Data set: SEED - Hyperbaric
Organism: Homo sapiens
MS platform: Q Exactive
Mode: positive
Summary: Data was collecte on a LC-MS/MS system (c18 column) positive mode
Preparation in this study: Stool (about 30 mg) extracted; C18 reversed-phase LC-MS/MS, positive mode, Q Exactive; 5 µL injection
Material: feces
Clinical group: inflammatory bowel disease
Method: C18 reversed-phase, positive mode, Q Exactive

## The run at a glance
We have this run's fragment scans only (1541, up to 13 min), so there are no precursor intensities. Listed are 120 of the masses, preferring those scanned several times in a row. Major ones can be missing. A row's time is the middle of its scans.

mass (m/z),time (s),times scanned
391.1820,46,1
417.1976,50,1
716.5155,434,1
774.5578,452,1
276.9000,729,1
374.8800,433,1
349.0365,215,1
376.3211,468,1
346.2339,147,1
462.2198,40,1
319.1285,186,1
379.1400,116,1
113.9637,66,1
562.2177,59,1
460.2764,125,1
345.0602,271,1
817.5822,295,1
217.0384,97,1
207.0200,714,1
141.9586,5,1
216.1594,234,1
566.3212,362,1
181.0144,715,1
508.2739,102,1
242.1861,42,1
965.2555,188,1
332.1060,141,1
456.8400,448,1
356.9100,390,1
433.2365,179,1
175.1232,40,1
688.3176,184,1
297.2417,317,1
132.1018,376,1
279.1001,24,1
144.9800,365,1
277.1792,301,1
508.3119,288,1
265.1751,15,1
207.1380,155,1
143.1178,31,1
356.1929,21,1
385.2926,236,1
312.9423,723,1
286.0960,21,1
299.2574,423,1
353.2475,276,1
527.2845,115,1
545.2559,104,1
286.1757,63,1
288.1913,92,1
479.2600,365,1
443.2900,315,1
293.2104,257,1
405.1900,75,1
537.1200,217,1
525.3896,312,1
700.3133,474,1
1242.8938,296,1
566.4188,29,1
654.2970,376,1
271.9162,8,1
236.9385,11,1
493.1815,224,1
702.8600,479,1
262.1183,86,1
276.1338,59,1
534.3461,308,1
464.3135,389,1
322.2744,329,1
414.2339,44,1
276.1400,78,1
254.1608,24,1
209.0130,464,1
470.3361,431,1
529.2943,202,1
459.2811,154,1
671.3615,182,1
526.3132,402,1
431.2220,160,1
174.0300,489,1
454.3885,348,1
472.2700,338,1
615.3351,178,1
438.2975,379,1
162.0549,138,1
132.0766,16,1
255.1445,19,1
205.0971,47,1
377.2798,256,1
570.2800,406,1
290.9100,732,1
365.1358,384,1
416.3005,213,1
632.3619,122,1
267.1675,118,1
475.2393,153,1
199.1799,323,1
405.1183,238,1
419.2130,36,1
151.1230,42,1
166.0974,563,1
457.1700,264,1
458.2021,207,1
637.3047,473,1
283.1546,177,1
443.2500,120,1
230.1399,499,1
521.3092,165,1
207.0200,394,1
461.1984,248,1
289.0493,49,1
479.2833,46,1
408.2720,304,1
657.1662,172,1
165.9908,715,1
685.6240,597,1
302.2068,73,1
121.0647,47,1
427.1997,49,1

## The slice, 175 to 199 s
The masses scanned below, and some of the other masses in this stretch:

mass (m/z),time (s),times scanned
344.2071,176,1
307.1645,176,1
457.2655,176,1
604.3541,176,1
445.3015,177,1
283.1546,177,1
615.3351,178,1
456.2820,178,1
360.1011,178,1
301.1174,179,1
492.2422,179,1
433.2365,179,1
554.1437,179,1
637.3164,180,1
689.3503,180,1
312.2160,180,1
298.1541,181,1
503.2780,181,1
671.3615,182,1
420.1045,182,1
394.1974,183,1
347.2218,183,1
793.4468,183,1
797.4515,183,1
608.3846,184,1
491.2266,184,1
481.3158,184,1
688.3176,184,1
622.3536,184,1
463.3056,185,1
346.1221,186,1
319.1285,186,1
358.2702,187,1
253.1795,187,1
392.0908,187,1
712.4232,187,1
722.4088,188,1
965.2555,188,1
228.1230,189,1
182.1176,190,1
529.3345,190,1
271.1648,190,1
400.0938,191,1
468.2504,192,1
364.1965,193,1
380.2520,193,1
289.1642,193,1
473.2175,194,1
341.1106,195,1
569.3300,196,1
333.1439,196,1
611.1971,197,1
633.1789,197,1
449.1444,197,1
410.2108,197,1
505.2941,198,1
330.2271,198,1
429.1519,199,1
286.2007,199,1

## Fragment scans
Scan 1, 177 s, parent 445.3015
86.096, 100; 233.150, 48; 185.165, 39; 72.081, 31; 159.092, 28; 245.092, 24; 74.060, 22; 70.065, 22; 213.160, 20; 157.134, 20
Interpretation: Likely formula C21H40N4O6 ([M+H]+, ion C21H41N4O6+).
Peak formulas, by exact mass: 70.065: C4H8N+; 72.081: C4H10N+; 74.060: C3H8NO+; 86.096: C5H12N+; 157.134: C8H17N2O+; 159.092: C10H11N2+; 185.165: C10H21N2O+; 213.160: C11H21N2O2+; 233.150: C10H21N2O4+

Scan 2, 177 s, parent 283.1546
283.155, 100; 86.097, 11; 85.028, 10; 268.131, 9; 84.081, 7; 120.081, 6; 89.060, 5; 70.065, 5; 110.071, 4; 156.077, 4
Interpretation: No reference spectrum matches. No confident formula. By mass alone: 120.081 C8H10N+, 110.071 C5H8N3+, 89.060 C4H9O2+, 86.097 C5H12N+, 85.028 C4H5O2+, 84.081 C5H10N+, 70.065 C4H8N+.

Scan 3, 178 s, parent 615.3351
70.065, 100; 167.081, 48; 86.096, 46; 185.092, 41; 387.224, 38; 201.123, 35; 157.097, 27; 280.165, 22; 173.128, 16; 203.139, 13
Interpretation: Likely formula C27H46N6O10 ([M+H]+, ion C27H47N6O10+). Class: Polypeptides.
Peak formulas, by exact mass: 70.065: C4H8N+; 86.096: C5H12N+; 157.097: C7H13N2O2+; 167.081: C8H11N2O2+; 173.128: C8H17N2O2+; 185.092: C8H13N2O3+; 201.123: C9H17N2O3+; 203.139: C9H19N2O3+; 280.165: C14H22N3O3+

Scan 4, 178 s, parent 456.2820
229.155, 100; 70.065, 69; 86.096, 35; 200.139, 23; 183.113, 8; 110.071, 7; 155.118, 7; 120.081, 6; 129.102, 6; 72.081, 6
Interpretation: The ion is C21H38N5O6+. Class: Polypeptides.
Peak formulas, by exact mass: 70.065: C4H8N+; 72.081: C4H10N+; 86.096: C5H12N+; 110.071: C5H8N3+; 120.081: C8H10N+; 129.102: C6H13N2O+; 155.118: C8H15N2O+; 183.113: C9H15N2O2+; 200.139: C9H18N3O2+; 229.155: C11H21N2O3+

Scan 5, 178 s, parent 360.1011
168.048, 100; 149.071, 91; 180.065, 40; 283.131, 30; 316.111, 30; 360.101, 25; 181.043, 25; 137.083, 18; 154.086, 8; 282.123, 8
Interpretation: The ion is C17H18N3O4S+. Class: Benzimidazoles.
Peak formulas, by exact mass: 137.083: C8H11NO+•; 149.071: C8H9N2O+; 154.086: C8H12NO2+; 168.048: C8H10NOS+; 180.065: C9H10NO3+; 181.043: C8H9N2OS+; 282.123: C16H16N3O2+ loss of CH2O2S; 283.131: C16H17N3O2+•; 316.111: C16H18N3O2S+ loss of CO2; 360.101: precursor

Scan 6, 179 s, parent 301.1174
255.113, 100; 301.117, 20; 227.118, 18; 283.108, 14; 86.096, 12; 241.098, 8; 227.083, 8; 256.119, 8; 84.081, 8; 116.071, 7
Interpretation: Likely formula C16H16N2O4 ([M+H]+, ion C16H17N2O4+).
Peak formulas, by exact mass: 84.081: C5H10N+; 116.071: C5H10NO2+; 227.118: C14H15N2O+ loss of C2H2O3; 241.098: C14H13N2O2+ loss of C2H4O2; 255.113: C15H15N2O2+ loss of CH2O2; 283.108: C16H15N2O3+ loss of H2O; 301.117: precursor

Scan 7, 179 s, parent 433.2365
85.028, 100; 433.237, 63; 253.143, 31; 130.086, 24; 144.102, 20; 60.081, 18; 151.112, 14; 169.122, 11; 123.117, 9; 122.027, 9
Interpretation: Likely formula C20H36N2O6S ([M+H]+, ion C20H37N2O6S+).
Peak formulas, by exact mass: 60.081: C3H10N+; 85.028: C4H5O2+; 122.027: C3H8NO2S+; 123.117: C9H15+; 130.086: C6H12NO2+; 144.102: C7H14NO2+; 151.112: C10H15O+; 169.122: C10H17O2+; 253.143: C14H21O4+; 433.237: precursor
Chance of each structure for C20H36N2O6S [M+H]+: 14% CCCCCC=CC(CC(=O)OC(CC(=O)[O-])C[N+](C)(C)C)SCC(N)C(=O)O (in silico); 3% CCCCCC=CC(CC(=O)OC(CCC(=O)[O-])[N+](C)(C)C)SCC(N)C(=O)O (in silico); 83% other

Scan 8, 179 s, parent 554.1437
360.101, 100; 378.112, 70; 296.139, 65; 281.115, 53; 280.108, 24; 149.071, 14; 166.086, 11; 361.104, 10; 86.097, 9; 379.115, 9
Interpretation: Likely formula C23H27N3O11S ([M+H]+, ion C23H28N3O11S+). Class: Benzimidazoles.
Peak formulas, by exact mass: 86.097: C5H12N+; 149.071: C8H9N2O+; 166.086: C9H12NO2+; 280.108: C16H14N3O2+; 281.115: C16H15N3O2+•; 296.139: C17H18N3O2+; 360.101: C17H18N3O4S+; 378.112: C17H20N3O5S+

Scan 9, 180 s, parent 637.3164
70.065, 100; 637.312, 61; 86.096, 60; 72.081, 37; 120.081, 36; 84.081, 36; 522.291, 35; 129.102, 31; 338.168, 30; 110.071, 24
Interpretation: Comes out with scan 3, and together they fit one molecule, C27H46N6O10, as [M+H]+ there and [M+Na]+ here. Without that clue: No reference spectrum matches. No confident formula. By mass alone: 129.102 C6H13N2O+, 120.081 C8H10N+, 110.071 C5H8N3+, 86.096 C5H12N+, 84.081 C5H10N+, 72.081 C4H10N+, 70.065 C4H8N+.

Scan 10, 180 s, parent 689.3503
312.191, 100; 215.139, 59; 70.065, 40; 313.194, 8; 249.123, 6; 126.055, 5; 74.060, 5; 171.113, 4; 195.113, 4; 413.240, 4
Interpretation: Likely formula C33H48N6O10 ([M+H]+, ion C33H49N6O10+). Class: Polypeptides.
Peak formulas, by exact mass: 70.065: C4H8N+; 74.060: C3H8NO+; 126.055: C6H8NO2+; 171.113: C8H15N2O2+; 215.139: C10H19N2O3+; 249.123: C13H17N2O3+; 312.191: C15H26N3O4+
Chance of each structure for C33H48N6O10 [M+H]+: 21% CC(C)C(NC(=O)C1CCCN1C(=O)C1CCCN1C(=O)C(NC(=O)C(Cc1ccccc1)NC(=O)C(N)CCC(=O)O)C(C)O)C(=O)O (in silico); 79% other

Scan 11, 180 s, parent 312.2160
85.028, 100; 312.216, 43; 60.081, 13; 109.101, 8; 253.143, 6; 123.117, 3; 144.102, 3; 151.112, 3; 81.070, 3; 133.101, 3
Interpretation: acylcarnitine; CAR 10:2; C17H29NO4; [M+H]+.
Peak formulas, by exact mass: 60.081: C3H10N+; 85.028: C4H5O2+; 109.101: C8H13+; 253.143: C14H21O4+ loss of C3H9N; 312.216: precursor

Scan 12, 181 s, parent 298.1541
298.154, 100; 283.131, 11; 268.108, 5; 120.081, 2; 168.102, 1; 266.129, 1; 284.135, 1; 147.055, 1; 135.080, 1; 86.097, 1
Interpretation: Likely formula C17H19N3O2 ([M+H]+, ion C17H20N3O2+).
Peak formulas, by exact mass: 86.097: C5H12N+; 120.081: C8H10N+; 135.080: C9H11O+; 147.055: C8H7N2O+; 168.102: C9H14NO2+; 266.129: C16H16N3O+ loss of CH4O; 268.108: C15H14N3O2+ loss of C2H6; 283.131: C16H17N3O2+•; 298.154: precursor
Chance of each structure for C17H19N3O2 [M+H]+: 52% COc1ccc2nc(Cc3ncc(C)c(OC)c3C)[nH]c2c1; 16% C=C1C(C)=C(OC)C(C)=CN1c1nc2ccc(OC)cc2[nH]1; 4% COc1ccc2c(c1)=NC(C)(c1ncc(C)c(OC)c1C)N=2; 28% other

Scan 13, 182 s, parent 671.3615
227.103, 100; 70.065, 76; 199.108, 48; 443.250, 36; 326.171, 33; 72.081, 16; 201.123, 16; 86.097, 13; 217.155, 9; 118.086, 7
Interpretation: Likely formula C30H50N6O11 ([M+H]+, ion C30H51N6O11+). Class: Polypeptides.
Peak formulas, by exact mass: 70.065: C4H8N+; 72.081: C4H10N+; 86.097: C5H12N+; 118.086: C5H12NO2+; 199.108: C9H15N2O3+; 201.123: C9H17N2O3+; 217.155: C10H21N2O3+; 227.103: C10H15N2O4+; 326.171: C15H24N3O5+

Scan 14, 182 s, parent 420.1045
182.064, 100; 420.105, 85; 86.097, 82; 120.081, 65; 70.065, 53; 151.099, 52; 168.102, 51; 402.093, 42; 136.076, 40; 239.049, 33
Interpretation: Tentative composition C19H22N3O4S2+.
Peak formulas, by exact mass: 70.065: C4H8N+; 86.097: C5H12N+; 120.081: C8H10N+; 136.076: C8H10NO+; 151.099: C9H13NO+•; 168.102: C9H14NO2+; 182.064: C9H12NOS+; 402.093: C19H20N3O3S2+ loss of H2O; 420.105: precursor

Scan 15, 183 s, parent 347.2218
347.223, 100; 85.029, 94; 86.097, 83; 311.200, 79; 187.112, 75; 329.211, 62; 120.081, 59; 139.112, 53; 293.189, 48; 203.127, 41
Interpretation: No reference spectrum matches. No confident formula. Mass differences fit H2O to 329.211, 2 H2O to 311.200, 3 H2O to 293.189. By mass alone: 139.112 C9H15O+, 120.081 C8H10N+, 86.097 C5H12N+, 85.029 C4H5O2+.

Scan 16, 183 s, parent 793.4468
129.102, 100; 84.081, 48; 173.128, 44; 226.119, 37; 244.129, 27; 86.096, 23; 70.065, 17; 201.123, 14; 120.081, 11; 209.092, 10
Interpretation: Likely formula C37H60N8O11 ([M+H]+, ion C37H61N8O11+).
Peak formulas, by exact mass: 70.065: C4H8N+; 84.081: C5H10N+; 86.096: C5H12N+; 120.081: C8H10N+; 129.102: C6H13N2O+; 173.128: C8H17N2O2+; 201.123: C9H17N2O3+; 209.092: C10H13N2O3+; 226.119: C10H16N3O3+; 244.129: C10H18N3O4+

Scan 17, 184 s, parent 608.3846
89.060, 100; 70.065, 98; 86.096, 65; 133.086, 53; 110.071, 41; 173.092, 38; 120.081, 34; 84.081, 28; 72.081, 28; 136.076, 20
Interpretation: Tentative composition C26H58NO14+.
Peak formulas, by exact mass: 89.060: C4H9O2+; 133.086: C6H13O3+

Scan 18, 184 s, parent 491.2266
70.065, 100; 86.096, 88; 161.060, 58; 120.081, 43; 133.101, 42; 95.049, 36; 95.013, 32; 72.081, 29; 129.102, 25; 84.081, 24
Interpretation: Tentative composition C19H35N6O7S+. The call may need more than this one scan.
Peak formulas, by exact mass: 70.065: C4H8N+; 72.081: C4H10N+; 84.081: C5H10N+; 86.096: C5H12N+; 95.013: C5H3O2+; 95.049: C6H7O+; 120.081: C8H10N+; 129.102: C6H13N2O+; 133.101: C10H13+
Chance of each structure for C19H34N6O7S [M+H]+: 7% CSCCC(NC(=O)CNC(=O)C(N)C(C)C)C(=O)NCC(=O)NC(CCC(N)=O)C(=O)O; 4% CSCCC(NC(=O)C(NC(=O)CN)C(C)C)C(=O)NCC(=O)NC(CCC(N)=O)C(=O)O (in silico); 89% other

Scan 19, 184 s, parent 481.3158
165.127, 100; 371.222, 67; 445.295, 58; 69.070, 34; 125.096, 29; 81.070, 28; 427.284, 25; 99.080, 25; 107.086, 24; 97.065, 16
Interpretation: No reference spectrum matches. No confident formula. Mass differences fit 2 H2O to 445.295, 3 H2O to 427.284. By mass alone: 165.127 C11H17O+, 125.096 C8H13O+, 107.086 C8H11+, 99.080 C6H11O+, 97.065 C6H9O+, 81.070 C6H9+, 69.070 C5H9+.

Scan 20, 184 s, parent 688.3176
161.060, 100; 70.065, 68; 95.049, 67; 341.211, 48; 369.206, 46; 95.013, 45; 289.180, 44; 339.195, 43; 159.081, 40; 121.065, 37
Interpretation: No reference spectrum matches. Formula candidates: C32H50NO15+, score 0.76. Assuming C32H50NO15+: fragments: 369.206 C23H29O4+, 341.211 C22H29O3+, 339.195 C22H27O3+, 289.180 C18H25O3+, 161.060 C10H9O2+, 159.081 C11H11O+, 121.065 C8H9O+, 95.049 C6H7O+, 95.013 C5H3O2+.

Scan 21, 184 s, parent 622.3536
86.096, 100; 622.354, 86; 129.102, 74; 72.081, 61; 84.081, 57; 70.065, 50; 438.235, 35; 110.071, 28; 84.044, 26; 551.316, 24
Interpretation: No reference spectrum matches. Formula candidates: C28H52N3O12+, score 0.47. By mass alone: 129.102 C6H13N2O+, 110.071 C5H8N3+, 86.096 C5H12N+, 84.081 C5H10N+, 84.044 C4H6NO+, 72.081 C4H10N+, 70.065 C4H8N+.

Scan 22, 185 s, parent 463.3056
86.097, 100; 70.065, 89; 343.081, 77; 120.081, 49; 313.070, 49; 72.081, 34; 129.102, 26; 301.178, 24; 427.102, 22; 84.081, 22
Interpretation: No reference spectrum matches. No confident formula. By mass alone: 129.102 C6H13N2O+, 120.081 C8H10N+, 86.097 C5H12N+, 84.081 C5H10N+, 72.081 C4H10N+, 70.065 C4H8N+.

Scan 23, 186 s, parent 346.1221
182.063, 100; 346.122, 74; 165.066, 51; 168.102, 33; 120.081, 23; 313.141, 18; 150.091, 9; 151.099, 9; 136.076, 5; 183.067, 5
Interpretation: The ion is C17H20N3O3S+.
Peak formulas, by exact mass: 120.081: C8H10N+; 136.076: C8H10NO+; 150.091: C9H12NO+; 165.066: C8H9N2O2+; 168.102: C9H14NO2+; 182.063: C9H12NOS+; 313.141: C17H19N3O3+•; 346.122: precursor

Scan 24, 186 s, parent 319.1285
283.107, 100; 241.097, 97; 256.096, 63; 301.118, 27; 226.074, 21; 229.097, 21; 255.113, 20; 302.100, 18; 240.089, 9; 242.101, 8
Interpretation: Likely formula C16H18N2O5 ([M+H]+, ion C16H19N2O5+).
Peak formulas, by exact mass: 226.074: C13H10N2O2+•; 229.097: C13H13N2O2+ loss of C3H6O3; 241.097: C14H13N2O2+ loss of C2H6O3; 255.113: C15H15N2O2+ loss of CH2O2 + H2O; 256.096: C15H14NO3+ loss of CH5NO2; 283.107: C16H15N2O3+ loss of 2 H2O; 301.118: C16H17N2O4+ loss of H2O
Chance of each structure for C16H18N2O5 [M+H]+: 19% C=CC1=C(C)C(=O)NC1(O)C=C1NC(=O)C(CCC(=O)O)=C1C; 8% C=CC1=C(C)C(=O)NC1=CC1(O)NC(=O)C(CCC(=O)O)=C1C; 6% C=CC1=C(C)C(O)(C=C2NC(=O)C(CCC(=O)O)=C2C)NC1=O; 67% other

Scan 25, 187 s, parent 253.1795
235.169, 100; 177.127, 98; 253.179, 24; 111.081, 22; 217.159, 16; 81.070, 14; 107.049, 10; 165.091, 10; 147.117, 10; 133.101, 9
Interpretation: Likely formula C15H24O3 ([M+H]+, ion C15H25O3+).
Peak formulas, by exact mass: 81.070: C6H9+; 107.049: C7H7O+; 111.081: C7H11O+; 133.101: C10H13+; 147.117: C11H15+; 165.091: C10H13O2+ loss of C5H12O; 177.127: C12H17O+ loss of C3H8O2; 217.159: C15H21O+ loss of 2 H2O; 235.169: C15H23O2+ loss of H2O; 253.179: precursor

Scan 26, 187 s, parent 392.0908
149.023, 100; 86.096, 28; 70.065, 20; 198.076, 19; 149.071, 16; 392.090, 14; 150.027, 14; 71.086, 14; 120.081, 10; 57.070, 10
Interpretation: Tentative composition C17H18N3O6S+.
Peak formulas, by exact mass: 57.070: C4H9+; 70.065: C4H8N+; 71.086: C5H11+; 86.096: C5H12N+; 120.081: C8H10N+; 149.023: C8H5O3+; 149.071: C8H9N2O+; 198.076: C9H12NO4+; 392.090: precursor

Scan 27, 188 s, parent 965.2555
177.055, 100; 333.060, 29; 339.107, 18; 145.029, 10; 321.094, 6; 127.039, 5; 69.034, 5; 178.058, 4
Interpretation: The ion is C43H49O25+. Class: Flavonoids.
Peak formulas, by exact mass: 69.034: C4H5O+; 127.039: C6H7O3+; 145.029: C9H5O2+; 177.055: C10H9O3+; 333.060: C16H13O8+; 339.107: C16H19O8+

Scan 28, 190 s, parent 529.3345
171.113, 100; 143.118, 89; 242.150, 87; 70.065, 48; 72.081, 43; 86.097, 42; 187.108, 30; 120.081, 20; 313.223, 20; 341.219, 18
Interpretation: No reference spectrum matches. Formula candidates: C24H45N6O7+, score 0.18. By mass alone: 171.113 C8H15N2O2+, 143.118 C7H15N2O+, 120.081 C8H10N+, 86.097 C5H12N+, 72.081 C4H10N+, 70.065 C4H8N+.

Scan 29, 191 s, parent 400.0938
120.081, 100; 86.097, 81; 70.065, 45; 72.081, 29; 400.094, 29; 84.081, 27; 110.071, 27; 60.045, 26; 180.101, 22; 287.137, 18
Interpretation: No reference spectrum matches. Formula candidates: C10H18N5O12+, score 0.16. By mass alone: 120.081 C8H10N+, 110.071 C5H8N3+, 86.097 C5H12N+, 84.081 C5H10N+, 72.081 C4H10N+, 70.065 C4H8N+, 60.045 C2H6NO+.

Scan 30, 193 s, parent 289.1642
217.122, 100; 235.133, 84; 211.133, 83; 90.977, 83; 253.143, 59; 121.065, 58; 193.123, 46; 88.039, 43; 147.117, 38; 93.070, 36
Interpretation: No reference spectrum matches. No confident formula. Mass differences fit 2 H2O to 253.143, 3 H2O to 235.133. By mass alone: 93.070 C7H9+, 88.039 C3H6NO2+.

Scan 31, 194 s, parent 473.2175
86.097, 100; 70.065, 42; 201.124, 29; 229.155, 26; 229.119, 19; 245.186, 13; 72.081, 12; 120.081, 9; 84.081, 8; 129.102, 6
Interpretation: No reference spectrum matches. Formula candidates: C27H29N4O4+, score 0.13. By mass alone: 129.102 C6H13N2O+, 120.081 C8H10N+, 86.097 C5H12N+, 84.081 C5H10N+, 72.081 C4H10N+, 70.065 C4H8N+.

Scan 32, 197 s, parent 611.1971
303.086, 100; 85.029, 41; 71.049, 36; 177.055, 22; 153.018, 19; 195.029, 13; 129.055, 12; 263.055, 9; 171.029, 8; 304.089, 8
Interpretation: Hesperidin, C28H34O15, [M+H]+, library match (level 2). SMILES COc1ccc(C2CC(=O)c3c(O)cc(OC4OC(COC5OC(C)C(O)C(O)C5O)C(O)C(O)C4O)cc3O2)cc1O Ambiguous: Neohesperidin (COc1ccc(C2CC(=O)c3c(O)cc(OC4OC(CO)C(O)C(O)C4OC4OC(C)C(O)C(O)C4O)cc3O2)cc1O) fits too.
Peak formulas, by exact mass: 71.049: C4H7O+; 85.029: C4H5O2+; 129.055: C6H9O3+; 153.018: C7H5O4+; 177.055: C10H9O3+; 195.029: C9H7O5+; 263.055: C13H11O6+; 303.086: C16H15O6+

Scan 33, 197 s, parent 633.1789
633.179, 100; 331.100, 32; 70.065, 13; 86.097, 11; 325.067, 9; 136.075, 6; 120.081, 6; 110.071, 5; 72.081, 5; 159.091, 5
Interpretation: Elutes with scan 32, and together they fit one molecule, C28H34O15, as [M+H]+ there and [M+Na]+ here. Going by this scan only: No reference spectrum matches. No confident formula. By mass alone: 159.091 C10H11N2+, 120.081 C8H10N+, 110.071 C5H8N3+, 86.097 C5H12N+, 72.081 C4H10N+, 70.065 C4H8N+.

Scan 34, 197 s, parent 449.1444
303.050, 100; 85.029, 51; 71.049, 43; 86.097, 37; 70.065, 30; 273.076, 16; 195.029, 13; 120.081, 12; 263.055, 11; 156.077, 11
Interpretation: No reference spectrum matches. No confident formula. By mass alone: 156.077 C6H10N3O2+, 120.081 C8H10N+, 86.097 C5H12N+, 85.029 C4H5O2+, 71.049 C4H7O+, 70.065 C4H8N+.

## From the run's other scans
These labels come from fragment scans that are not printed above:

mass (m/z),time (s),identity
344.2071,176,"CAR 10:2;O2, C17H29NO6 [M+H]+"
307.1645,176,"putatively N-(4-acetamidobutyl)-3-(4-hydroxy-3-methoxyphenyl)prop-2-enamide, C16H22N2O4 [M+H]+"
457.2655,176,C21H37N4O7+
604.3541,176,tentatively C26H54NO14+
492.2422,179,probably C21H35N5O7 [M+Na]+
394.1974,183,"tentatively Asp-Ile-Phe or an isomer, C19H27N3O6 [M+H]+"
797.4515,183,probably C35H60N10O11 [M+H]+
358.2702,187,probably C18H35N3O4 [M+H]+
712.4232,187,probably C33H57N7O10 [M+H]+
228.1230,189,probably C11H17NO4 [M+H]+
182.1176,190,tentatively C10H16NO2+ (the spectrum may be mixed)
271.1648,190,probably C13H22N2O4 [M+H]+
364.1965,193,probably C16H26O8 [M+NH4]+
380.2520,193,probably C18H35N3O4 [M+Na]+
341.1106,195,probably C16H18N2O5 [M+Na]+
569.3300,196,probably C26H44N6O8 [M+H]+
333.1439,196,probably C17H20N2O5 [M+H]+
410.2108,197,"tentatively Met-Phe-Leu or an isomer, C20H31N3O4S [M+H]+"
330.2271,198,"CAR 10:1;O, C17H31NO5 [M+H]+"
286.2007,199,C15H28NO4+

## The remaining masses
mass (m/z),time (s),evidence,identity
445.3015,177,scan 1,probably C21H40N4O6 [M+H]+
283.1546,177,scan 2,unassigned
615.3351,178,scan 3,probably C27H46N6O10 [M+H]+
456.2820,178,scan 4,C21H38N5O6+
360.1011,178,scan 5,C17H18N3O4S+
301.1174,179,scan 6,probably C16H16N2O4 [M+H]+
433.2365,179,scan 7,probably C20H36N2O6S [M+H]+
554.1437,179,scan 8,probably C23H27N3O11S [M+H]+
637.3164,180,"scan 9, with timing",probably [M+Na]+ of the molecule that gives 615.3351 (C27H46N6O10)
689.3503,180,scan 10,probably C33H48N6O10 [M+H]+
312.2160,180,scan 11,"CAR 10:2, C17H29NO4 [M+H]+"
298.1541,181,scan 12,probably C17H19N3O2 [M+H]+
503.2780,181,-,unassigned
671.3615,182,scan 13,probably C30H50N6O11 [M+H]+
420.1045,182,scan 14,tentatively C19H22N3O4S2+
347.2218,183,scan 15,unassigned
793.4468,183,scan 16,probably C37H60N8O11 [M+H]+
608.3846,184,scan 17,tentatively C26H58NO14+
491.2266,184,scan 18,tentatively C19H35N6O7S+
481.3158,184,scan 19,unassigned
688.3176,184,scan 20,unassigned
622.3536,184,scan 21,unassigned
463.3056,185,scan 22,unassigned
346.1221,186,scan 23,C17H20N3O3S+
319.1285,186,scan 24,probably C16H18N2O5 [M+H]+
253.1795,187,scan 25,probably C15H24O3 [M+H]+
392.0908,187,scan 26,tentatively C17H18N3O6S+
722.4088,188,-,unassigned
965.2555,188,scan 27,C43H49O25+
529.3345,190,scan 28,unassigned
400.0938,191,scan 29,unassigned
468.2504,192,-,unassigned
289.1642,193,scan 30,unassigned
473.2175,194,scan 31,unassigned
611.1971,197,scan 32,"putatively Hesperidin or an isomer, C28H34O15 [M+H]+"
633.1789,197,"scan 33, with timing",probably [M+Na]+ of the molecule that gives 611.1971 (putatively Hesperidin or an isomer)
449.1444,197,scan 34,unassigned
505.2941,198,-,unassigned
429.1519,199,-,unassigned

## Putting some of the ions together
- At 178 s, 2 masses probably come from one molecule, C27H46N6O10: 615.3351 [M+H]+ and 637.3164 [M+Na]+.
- At 197 s, 2 masses probably come from one molecule, putatively Hesperidin or an isomer (C28H34O15): 611.1971 [M+H]+ and 633.1789 [M+Na]+.